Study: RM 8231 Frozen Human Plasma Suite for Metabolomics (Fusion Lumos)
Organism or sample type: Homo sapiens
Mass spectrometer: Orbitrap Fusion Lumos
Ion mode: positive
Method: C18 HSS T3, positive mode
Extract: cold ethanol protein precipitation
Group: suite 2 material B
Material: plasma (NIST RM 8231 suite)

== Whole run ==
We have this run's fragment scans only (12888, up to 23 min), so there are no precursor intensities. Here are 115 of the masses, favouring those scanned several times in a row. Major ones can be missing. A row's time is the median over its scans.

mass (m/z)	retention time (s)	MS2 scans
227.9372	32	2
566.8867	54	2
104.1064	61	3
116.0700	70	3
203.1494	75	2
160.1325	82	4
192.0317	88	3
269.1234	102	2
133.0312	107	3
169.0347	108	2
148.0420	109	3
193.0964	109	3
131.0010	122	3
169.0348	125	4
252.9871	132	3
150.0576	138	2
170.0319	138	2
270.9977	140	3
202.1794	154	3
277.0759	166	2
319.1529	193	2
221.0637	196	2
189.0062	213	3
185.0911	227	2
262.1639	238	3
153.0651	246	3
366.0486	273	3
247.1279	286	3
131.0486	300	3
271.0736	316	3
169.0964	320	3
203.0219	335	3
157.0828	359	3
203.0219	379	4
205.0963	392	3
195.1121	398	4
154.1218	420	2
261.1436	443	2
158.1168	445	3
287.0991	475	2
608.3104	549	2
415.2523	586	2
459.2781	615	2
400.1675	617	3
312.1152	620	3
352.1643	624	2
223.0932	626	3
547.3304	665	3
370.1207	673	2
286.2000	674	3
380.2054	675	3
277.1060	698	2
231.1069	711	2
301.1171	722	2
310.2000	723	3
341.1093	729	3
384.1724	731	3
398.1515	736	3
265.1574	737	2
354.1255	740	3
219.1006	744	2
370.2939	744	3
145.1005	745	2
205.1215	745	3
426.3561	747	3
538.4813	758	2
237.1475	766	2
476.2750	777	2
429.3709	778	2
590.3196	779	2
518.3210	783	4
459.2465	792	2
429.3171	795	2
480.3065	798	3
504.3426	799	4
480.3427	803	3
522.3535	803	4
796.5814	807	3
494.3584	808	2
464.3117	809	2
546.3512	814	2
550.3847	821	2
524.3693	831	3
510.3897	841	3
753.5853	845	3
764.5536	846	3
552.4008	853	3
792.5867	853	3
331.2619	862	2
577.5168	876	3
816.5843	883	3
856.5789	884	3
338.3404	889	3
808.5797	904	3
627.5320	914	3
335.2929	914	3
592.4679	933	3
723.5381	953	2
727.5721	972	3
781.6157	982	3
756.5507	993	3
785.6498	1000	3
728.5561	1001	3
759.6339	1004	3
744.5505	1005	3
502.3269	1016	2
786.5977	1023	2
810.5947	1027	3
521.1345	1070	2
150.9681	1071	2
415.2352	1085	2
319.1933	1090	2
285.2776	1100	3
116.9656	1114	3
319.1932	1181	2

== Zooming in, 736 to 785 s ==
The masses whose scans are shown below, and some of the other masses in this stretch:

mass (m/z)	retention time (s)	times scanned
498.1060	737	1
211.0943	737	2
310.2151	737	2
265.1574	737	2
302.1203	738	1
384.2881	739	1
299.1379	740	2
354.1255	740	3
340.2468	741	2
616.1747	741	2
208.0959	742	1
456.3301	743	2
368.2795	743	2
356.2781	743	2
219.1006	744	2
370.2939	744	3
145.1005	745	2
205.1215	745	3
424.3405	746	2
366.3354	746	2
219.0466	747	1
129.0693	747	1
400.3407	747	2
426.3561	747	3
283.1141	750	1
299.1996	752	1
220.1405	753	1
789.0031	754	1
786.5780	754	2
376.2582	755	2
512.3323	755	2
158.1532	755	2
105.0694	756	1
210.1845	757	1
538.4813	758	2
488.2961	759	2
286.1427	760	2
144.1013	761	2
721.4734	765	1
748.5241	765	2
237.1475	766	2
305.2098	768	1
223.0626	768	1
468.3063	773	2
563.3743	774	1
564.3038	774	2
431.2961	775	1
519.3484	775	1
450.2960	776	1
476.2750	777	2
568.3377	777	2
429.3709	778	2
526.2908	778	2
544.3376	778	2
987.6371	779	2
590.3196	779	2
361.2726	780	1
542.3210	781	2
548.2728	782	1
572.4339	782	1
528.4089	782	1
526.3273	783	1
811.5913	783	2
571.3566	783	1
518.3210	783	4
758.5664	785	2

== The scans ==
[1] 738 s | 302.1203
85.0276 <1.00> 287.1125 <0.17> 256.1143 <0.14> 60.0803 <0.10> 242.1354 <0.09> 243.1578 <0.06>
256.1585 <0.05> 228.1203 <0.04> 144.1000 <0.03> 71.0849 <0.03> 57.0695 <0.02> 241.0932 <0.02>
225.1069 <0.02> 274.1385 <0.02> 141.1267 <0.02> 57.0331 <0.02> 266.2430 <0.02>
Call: Precursor loses CH2O2 to 256.1143. Small ions: 85.0276 C4H5O2+, 60.0803 C3H10N+. Possible markers: 85.0276 (the acylcarnitine marker). Candidate ion formulas, none certain: C17H20NO2S+, score 0.17. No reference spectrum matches.

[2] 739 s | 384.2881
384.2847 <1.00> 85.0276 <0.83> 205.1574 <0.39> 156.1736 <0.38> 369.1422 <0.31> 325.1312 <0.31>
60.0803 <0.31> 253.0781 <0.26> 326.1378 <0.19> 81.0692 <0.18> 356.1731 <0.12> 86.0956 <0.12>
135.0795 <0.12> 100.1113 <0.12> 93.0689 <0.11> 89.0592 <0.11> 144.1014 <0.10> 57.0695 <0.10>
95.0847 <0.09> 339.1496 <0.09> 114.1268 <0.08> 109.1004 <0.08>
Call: Best ion formula, uncertain: C25H38NO2+. Another ion of the same compound would help confirm this. (p = 0.67).
Peak formulas, by exact mass:
  57.0695: C4H9+
  60.0803: C3H10N+
  81.0692: C6H9+
  85.0276: C4H5O2+
  86.0956: C5H12N+
  93.0689: C7H9+
  95.0847: C7H11+
  100.1113: C6H14N+
  109.1004: C8H13+
  114.1268: C7H16N+
  135.0795: C9H11O+
  144.1014: C7H14NO2+
  156.1736: C10H22N+
  205.1574: C14H21O+
  384.2847: C25H38NO2+ (precursor)

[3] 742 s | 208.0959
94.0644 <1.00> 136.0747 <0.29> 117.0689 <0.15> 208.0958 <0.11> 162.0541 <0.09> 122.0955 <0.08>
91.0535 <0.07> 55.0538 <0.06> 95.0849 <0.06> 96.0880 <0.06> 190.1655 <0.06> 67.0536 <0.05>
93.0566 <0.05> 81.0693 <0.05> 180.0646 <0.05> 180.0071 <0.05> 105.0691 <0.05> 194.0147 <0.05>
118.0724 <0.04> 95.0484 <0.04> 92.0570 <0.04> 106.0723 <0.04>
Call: Likely ethyl 4-acetamidobenzoate, CCOC(=O)c1ccc(NC(C)=O)cc1 (C11H13NO3, [M+H]+). (p = 0.74).
Peak formulas, by exact mass:
  55.0538: C4H7+
  67.0536: C5H7+
  81.0693: C6H9+
  91.0535: C7H7+
  94.0644: C6H8N+
  95.0484: C6H7O+
  95.0849: C7H11+
  105.0691: C8H9+
  117.0689: C9H9+ (C2H5NO3 lost)
  122.0955: C8H12N+ (C3H2O3 lost)
  136.0747: C8H10NO+ (C3H4O2 lost)
  162.0541: C9H8NO2+ (C2H6O lost)
  180.0646: C9H10NO3+ (C2H4 lost)
  208.0958: C11H14NO3+ (precursor)
Structure candidates for C11H13NO3 [M+H]+, most likely first:
  74% ethyl 4-acetamidobenzoate, CCOC(=O)c1ccc(NC(C)=O)cc1
  26% not listed

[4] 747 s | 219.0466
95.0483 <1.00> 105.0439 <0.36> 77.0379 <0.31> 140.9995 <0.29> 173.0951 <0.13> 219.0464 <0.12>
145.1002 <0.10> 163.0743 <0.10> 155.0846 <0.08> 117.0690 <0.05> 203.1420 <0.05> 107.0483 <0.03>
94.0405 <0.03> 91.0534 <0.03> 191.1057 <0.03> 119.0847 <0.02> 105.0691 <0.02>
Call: Likely Diphenylsulfone, O=S(=O)(c1ccccc1)c1ccccc1 (C12H10O2S, [M+H]+). (p = 0.90).
Peak formulas, by exact mass:
  77.0379: C6H5+ phenyl
  95.0483: C6H7O+
  117.0690: C9H9+
  140.9995: C6H5O2S+ (C6H6 lost)
  155.0846: C12H11+ (O2S lost)
  219.0464: C12H11O2S+ (precursor)
Structure candidates for C12H10O2S [M+H]+, most likely first:
  90% Diphenylsulfone, O=S(=O)(c1ccccc1)c1ccccc1
  10% not listed

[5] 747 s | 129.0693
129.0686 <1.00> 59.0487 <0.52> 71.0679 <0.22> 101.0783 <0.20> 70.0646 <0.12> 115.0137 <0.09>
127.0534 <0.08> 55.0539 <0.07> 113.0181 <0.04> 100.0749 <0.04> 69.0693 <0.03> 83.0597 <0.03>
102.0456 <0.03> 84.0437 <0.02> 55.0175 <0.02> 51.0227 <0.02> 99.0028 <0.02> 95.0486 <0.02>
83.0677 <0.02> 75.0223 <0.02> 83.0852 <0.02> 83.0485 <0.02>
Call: Small ions: 127.0534 C10H7+. Formula: undetermined. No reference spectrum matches.

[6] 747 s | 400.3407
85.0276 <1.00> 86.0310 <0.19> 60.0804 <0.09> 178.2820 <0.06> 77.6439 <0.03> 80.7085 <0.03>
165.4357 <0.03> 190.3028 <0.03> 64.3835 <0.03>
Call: Ion formula C23H46NO4+; adduct and structure open. (p = 1.00).
Peak formulas, by exact mass:
  60.0804: C3H10N+
  85.0276: C4H5O2+

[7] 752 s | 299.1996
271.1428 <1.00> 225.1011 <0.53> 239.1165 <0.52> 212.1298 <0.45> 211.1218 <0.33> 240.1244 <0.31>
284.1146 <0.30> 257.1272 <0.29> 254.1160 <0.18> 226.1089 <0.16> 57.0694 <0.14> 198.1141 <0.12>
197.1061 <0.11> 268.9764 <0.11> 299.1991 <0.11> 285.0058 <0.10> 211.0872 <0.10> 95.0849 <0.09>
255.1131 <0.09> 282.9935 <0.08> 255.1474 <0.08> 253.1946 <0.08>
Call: Ion formula C20H27O2+; adduct and structure open. This scan alone may not settle the call.

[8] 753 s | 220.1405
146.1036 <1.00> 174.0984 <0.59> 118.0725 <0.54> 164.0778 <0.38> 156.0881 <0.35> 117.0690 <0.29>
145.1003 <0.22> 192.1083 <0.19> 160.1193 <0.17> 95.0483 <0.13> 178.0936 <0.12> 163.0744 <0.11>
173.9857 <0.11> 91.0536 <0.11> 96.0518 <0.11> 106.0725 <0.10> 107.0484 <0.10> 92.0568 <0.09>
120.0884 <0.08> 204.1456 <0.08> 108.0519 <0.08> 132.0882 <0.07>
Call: Ion formula C14H19O2+; adduct and structure open. The selected precursor is its M+1 isotope peak.

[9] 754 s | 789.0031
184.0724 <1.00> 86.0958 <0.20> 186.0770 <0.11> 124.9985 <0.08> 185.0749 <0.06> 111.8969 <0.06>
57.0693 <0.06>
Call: Small ions: 86.0958 C5H12N+, 57.0693 C4H9+. Formula: undetermined. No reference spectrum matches.

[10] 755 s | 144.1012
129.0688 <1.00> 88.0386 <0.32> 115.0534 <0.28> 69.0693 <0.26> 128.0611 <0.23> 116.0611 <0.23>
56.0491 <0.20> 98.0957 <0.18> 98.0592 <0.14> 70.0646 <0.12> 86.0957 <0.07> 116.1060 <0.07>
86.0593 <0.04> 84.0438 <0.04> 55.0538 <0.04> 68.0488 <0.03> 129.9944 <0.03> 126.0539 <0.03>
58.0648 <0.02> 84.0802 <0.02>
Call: Ion formula C7H14NO2+; adduct and structure open. Some main peaks are unassigned, so the spectrum may be mixed.

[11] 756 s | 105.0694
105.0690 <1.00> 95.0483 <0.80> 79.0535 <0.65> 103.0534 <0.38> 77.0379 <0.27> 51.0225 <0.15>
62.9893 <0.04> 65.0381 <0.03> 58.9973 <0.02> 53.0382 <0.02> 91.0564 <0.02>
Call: Ion formula C8H9+; adduct and structure open.

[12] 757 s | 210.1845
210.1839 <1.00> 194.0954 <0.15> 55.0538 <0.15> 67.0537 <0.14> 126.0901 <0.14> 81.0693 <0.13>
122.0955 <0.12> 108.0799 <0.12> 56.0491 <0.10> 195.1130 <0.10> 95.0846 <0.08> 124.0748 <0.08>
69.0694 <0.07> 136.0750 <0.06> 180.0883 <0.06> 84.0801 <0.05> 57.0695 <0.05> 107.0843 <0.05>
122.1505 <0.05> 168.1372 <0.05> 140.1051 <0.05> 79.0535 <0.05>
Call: Ion formula C13H24NO+; adduct and structure open. (p = 0.98).
Peak formulas, by exact mass:
  55.0538: C4H7+
  56.0491: C3H6N+
  57.0695: C4H9+
  67.0537: C5H7+
  69.0694: C5H9+
  79.0535: C6H7+
  81.0693: C6H9+
  84.0801: C5H10N+
  95.0846: C7H11+
  107.0843: C8H11+
  108.0799: C7H10N+
  122.0955: C8H12N+ (C5H12O lost)
  124.0748: C7H10NO+ (C6H14 lost)
  126.0901: C7H12NO+ (C6H12 lost)
  140.1051: C8H14NO+ (C5H10 lost)
  168.1372: C10H18NO+ (C3H6 lost)
  210.1839: C13H24NO+ (precursor)

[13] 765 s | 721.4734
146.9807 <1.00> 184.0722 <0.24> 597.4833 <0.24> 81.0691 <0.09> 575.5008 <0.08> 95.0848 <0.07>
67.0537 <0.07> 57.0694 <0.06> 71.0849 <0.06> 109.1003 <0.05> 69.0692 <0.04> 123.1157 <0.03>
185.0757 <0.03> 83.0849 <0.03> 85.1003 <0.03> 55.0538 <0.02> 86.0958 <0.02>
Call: Best ion formula, uncertain: C39H71NaO8P+. Another ion of the same compound would help confirm this. (p = 0.87).
Peak formulas, by exact mass:
  57.0694: C4H9+
  67.0537: C5H7+
  71.0849: C5H11+
  81.0691: C6H9+
  95.0848: C7H11+
  109.1003: C8H13+
  146.9807: C2H5NaO4P+
  575.5008: C37H67O4+

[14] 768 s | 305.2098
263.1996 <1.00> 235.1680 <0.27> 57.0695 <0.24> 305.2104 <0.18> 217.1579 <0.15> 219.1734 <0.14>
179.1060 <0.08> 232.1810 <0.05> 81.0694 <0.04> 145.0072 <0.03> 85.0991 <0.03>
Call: Ion formula C19H29O3+; adduct and structure open.

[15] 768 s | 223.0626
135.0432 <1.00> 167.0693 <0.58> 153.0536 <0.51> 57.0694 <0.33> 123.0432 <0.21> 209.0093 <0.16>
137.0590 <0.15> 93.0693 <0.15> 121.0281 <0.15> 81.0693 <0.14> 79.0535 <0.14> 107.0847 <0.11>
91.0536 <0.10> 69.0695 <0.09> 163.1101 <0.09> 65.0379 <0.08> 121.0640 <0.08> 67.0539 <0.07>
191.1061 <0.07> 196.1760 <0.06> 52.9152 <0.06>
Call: Small ions: 121.0640 C8H9O+, 107.0847 C8H11+, 93.0693 C7H9+, 91.0536 C7H7+, 81.0693 C6H9+, 79.0535 C6H7+, 69.0695 C5H9+, 67.0539 C5H7+, 65.0379 C5H5+, 57.0694 C4H9+. Formula: undetermined. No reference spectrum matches.

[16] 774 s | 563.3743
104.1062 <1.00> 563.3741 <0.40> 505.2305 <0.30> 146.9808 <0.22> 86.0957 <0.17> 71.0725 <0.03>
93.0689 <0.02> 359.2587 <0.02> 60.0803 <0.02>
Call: Small ions: 104.1062 C5H14NO+, 86.0957 C5H12N+. Possible markers: 104.1062 (choline), 86.0957 (leucine or isoleucine immonium). Formula: undetermined. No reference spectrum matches.

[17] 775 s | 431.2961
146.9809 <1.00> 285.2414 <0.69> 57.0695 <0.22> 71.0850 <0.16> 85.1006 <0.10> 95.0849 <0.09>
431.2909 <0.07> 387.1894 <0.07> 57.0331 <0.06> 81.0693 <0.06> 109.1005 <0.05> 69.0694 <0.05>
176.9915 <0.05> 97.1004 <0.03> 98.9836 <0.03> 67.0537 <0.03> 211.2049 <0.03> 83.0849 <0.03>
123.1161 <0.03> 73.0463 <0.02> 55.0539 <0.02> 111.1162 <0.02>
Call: Small ions: 109.1005 C8H13+, 95.0849 C7H11+, 85.1006 C6H13+, 81.0693 C6H9+, 71.0850 C5H11+, 57.0695 C4H9+, 57.0331 C3H5O+. Formula: undetermined. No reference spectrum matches.

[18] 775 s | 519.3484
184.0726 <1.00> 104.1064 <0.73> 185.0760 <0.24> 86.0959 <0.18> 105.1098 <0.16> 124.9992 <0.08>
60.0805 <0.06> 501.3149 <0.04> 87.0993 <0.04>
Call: Small ions: 104.1064 C5H14NO+, 86.0959 C5H12N+, 60.0805 C3H10N+. Possible markers: 104.1064 (choline). Formula: undetermined. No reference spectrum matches.

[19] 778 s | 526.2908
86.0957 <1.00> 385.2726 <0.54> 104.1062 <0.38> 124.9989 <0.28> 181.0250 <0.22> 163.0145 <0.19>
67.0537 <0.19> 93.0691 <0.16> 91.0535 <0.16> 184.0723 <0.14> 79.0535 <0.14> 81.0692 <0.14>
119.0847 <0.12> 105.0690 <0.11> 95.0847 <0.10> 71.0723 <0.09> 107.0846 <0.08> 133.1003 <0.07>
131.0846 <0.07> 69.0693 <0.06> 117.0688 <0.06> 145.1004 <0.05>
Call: Ion formula C27H45NO7P+; adduct and structure open. (p = 0.96).
Peak formulas, by exact mass:
  67.0537: C5H7+
  69.0693: C5H9+
  79.0535: C6H7+
  81.0692: C6H9+
  86.0957: C5H12N+
  91.0535: C7H7+
  93.0691: C7H9+
  95.0847: C7H11+
  104.1062: C5H14NO+
  105.0690: C8H9+
  107.0846: C8H11+
  117.0688: C9H9+
  119.0847: C9H11+
  124.9989: C2H6O4P+
  131.0846: C10H11+
  133.1003: C10H13+
  145.1004: C11H13+
  163.0145: C5H8O4P+
  181.0250: C5H10O5P+
  184.0723: C5H15NO4P+

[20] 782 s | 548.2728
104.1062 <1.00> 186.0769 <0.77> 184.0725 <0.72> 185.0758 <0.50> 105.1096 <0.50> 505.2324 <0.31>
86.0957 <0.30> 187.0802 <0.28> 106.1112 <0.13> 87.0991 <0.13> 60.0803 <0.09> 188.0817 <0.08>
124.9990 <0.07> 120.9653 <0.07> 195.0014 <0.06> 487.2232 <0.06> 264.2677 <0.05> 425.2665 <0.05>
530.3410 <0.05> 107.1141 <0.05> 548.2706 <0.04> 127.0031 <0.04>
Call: Tentatively the lipid LPE 22:6 (C27H44NO7P, [M+Na]+). This scan alone may not settle the call. (p = 0.54).
Peak formulas, by exact mass:
  60.0803: C3H10N+
  86.0957: C5H12N+
  104.1062: C5H14NO+
  195.0014: C3H9NaO6P+
  548.2706: C27H44NNaO7P+ (precursor)

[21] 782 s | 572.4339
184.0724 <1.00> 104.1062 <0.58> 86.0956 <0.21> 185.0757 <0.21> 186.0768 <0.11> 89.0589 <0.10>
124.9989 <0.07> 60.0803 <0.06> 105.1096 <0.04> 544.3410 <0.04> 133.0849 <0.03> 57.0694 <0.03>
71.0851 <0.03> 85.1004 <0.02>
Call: Small ions: 104.1062 C5H14NO+, 89.0589 C4H9O2+, 86.0956 C5H12N+, 60.0803 C3H10N+. Possible markers: 104.1062 (choline). Formula: undetermined. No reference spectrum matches.

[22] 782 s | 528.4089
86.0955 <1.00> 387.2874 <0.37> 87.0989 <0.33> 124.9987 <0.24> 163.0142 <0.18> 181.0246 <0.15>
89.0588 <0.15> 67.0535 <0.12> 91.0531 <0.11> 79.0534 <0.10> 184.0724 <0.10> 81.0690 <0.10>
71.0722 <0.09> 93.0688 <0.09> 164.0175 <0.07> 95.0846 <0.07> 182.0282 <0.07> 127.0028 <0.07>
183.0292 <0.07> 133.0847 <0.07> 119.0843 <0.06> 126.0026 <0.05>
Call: Best ion formula, uncertain: C26H58NO9+. The call may need more than this one scan. (p = 0.65).
Peak formulas, by exact mass:
  67.0535: C5H7+
  79.0534: C6H7+
  81.0690: C6H9+
  89.0588: C4H9O2+
  91.0531: C7H7+
  93.0688: C7H9+
  95.0846: C7H11+
  119.0843: C9H11+
  133.0847: C6H13O3+

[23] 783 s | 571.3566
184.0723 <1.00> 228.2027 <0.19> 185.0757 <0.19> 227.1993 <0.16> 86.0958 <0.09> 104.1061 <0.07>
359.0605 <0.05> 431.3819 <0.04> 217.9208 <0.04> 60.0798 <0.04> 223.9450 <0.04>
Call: [M+H]+ of LPC 22:5, C30H52NO7P. The selected precursor is its M+1 isotope peak. (p = 0.90)

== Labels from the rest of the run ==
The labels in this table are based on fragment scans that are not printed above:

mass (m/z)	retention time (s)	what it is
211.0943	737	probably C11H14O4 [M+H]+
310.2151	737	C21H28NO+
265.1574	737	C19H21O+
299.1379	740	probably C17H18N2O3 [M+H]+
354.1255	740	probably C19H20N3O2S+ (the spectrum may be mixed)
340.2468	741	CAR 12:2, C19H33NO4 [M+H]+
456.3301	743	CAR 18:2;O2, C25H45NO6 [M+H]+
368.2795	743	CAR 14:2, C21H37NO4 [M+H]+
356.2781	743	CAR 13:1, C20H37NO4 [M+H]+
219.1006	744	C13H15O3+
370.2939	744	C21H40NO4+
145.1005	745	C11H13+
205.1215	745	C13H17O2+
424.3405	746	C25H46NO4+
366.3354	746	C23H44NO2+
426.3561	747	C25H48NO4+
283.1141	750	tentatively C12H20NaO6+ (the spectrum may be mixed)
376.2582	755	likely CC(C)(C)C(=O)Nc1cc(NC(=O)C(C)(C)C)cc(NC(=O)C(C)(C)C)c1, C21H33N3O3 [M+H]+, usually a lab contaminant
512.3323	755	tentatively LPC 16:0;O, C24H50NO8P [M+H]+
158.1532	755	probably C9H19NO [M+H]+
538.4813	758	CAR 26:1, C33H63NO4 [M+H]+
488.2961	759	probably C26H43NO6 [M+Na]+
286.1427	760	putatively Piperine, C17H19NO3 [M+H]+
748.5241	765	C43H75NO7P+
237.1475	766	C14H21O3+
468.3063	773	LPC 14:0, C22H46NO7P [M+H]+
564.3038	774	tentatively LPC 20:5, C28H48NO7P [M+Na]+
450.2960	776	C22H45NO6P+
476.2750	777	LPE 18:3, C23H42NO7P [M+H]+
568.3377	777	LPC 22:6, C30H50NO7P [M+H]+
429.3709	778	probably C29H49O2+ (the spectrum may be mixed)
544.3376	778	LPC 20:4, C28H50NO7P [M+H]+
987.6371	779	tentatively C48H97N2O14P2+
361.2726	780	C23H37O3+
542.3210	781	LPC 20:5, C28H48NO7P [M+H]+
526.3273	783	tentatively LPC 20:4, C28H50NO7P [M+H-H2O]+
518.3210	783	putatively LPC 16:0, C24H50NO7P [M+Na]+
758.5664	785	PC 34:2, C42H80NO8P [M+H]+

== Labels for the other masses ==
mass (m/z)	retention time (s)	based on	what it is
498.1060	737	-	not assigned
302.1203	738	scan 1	not assigned
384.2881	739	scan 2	tentatively C25H38NO2+
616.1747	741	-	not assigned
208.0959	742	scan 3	likely ethyl 4-acetamidobenzoate, C11H13NO3 [M+H]+
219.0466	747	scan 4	likely Diphenylsulfone, C12H10O2S [M+H]+, usually a lab contaminant
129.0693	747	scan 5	not assigned
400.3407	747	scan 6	C23H46NO4+
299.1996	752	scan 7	probably C20H27O2+
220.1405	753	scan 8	perhaps an isotope peak of C14H19O2+
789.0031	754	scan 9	not assigned
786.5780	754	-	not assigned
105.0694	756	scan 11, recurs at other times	probably C8H9+ (perhaps background, or a peak's tail)
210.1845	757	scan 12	C13H24NO+
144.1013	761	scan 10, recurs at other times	probably C7H14NO2+ (the spectrum may be mixed) (perhaps background, or a peak's tail)
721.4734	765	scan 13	tentatively C39H71NaO8P+
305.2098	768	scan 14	probably C19H29O3+
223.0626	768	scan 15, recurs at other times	not assigned (perhaps background, or a peak's tail)
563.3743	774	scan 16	not assigned
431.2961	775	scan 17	not assigned
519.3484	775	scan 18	not assigned
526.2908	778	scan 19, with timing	probably [M+H]+ of the molecule that gives 548.2728 (tentatively LPE 22:6)
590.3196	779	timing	probably [M+Na]+ of the molecule that gives 568.3377 (LPC 22:6)
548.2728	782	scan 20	tentatively LPE 22:6, C27H44NO7P [M+Na]+
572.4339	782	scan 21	not assigned
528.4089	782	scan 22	tentatively C26H58NO9+
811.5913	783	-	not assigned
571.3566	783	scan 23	perhaps an isotope peak of C30H53NO7P+

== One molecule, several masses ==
- At 777 s, 2 masses probably come from one molecule, LPC 22:6 (C30H50NO7P): 568.3377 [M+H]+ and 590.3196 [M+Na]+.
- At 782 s, 2 masses probably come from one molecule, tentatively LPE 22:6 (C27H44NO7P): 548.2728 [M+Na]+ and 526.2908 [M+H]+.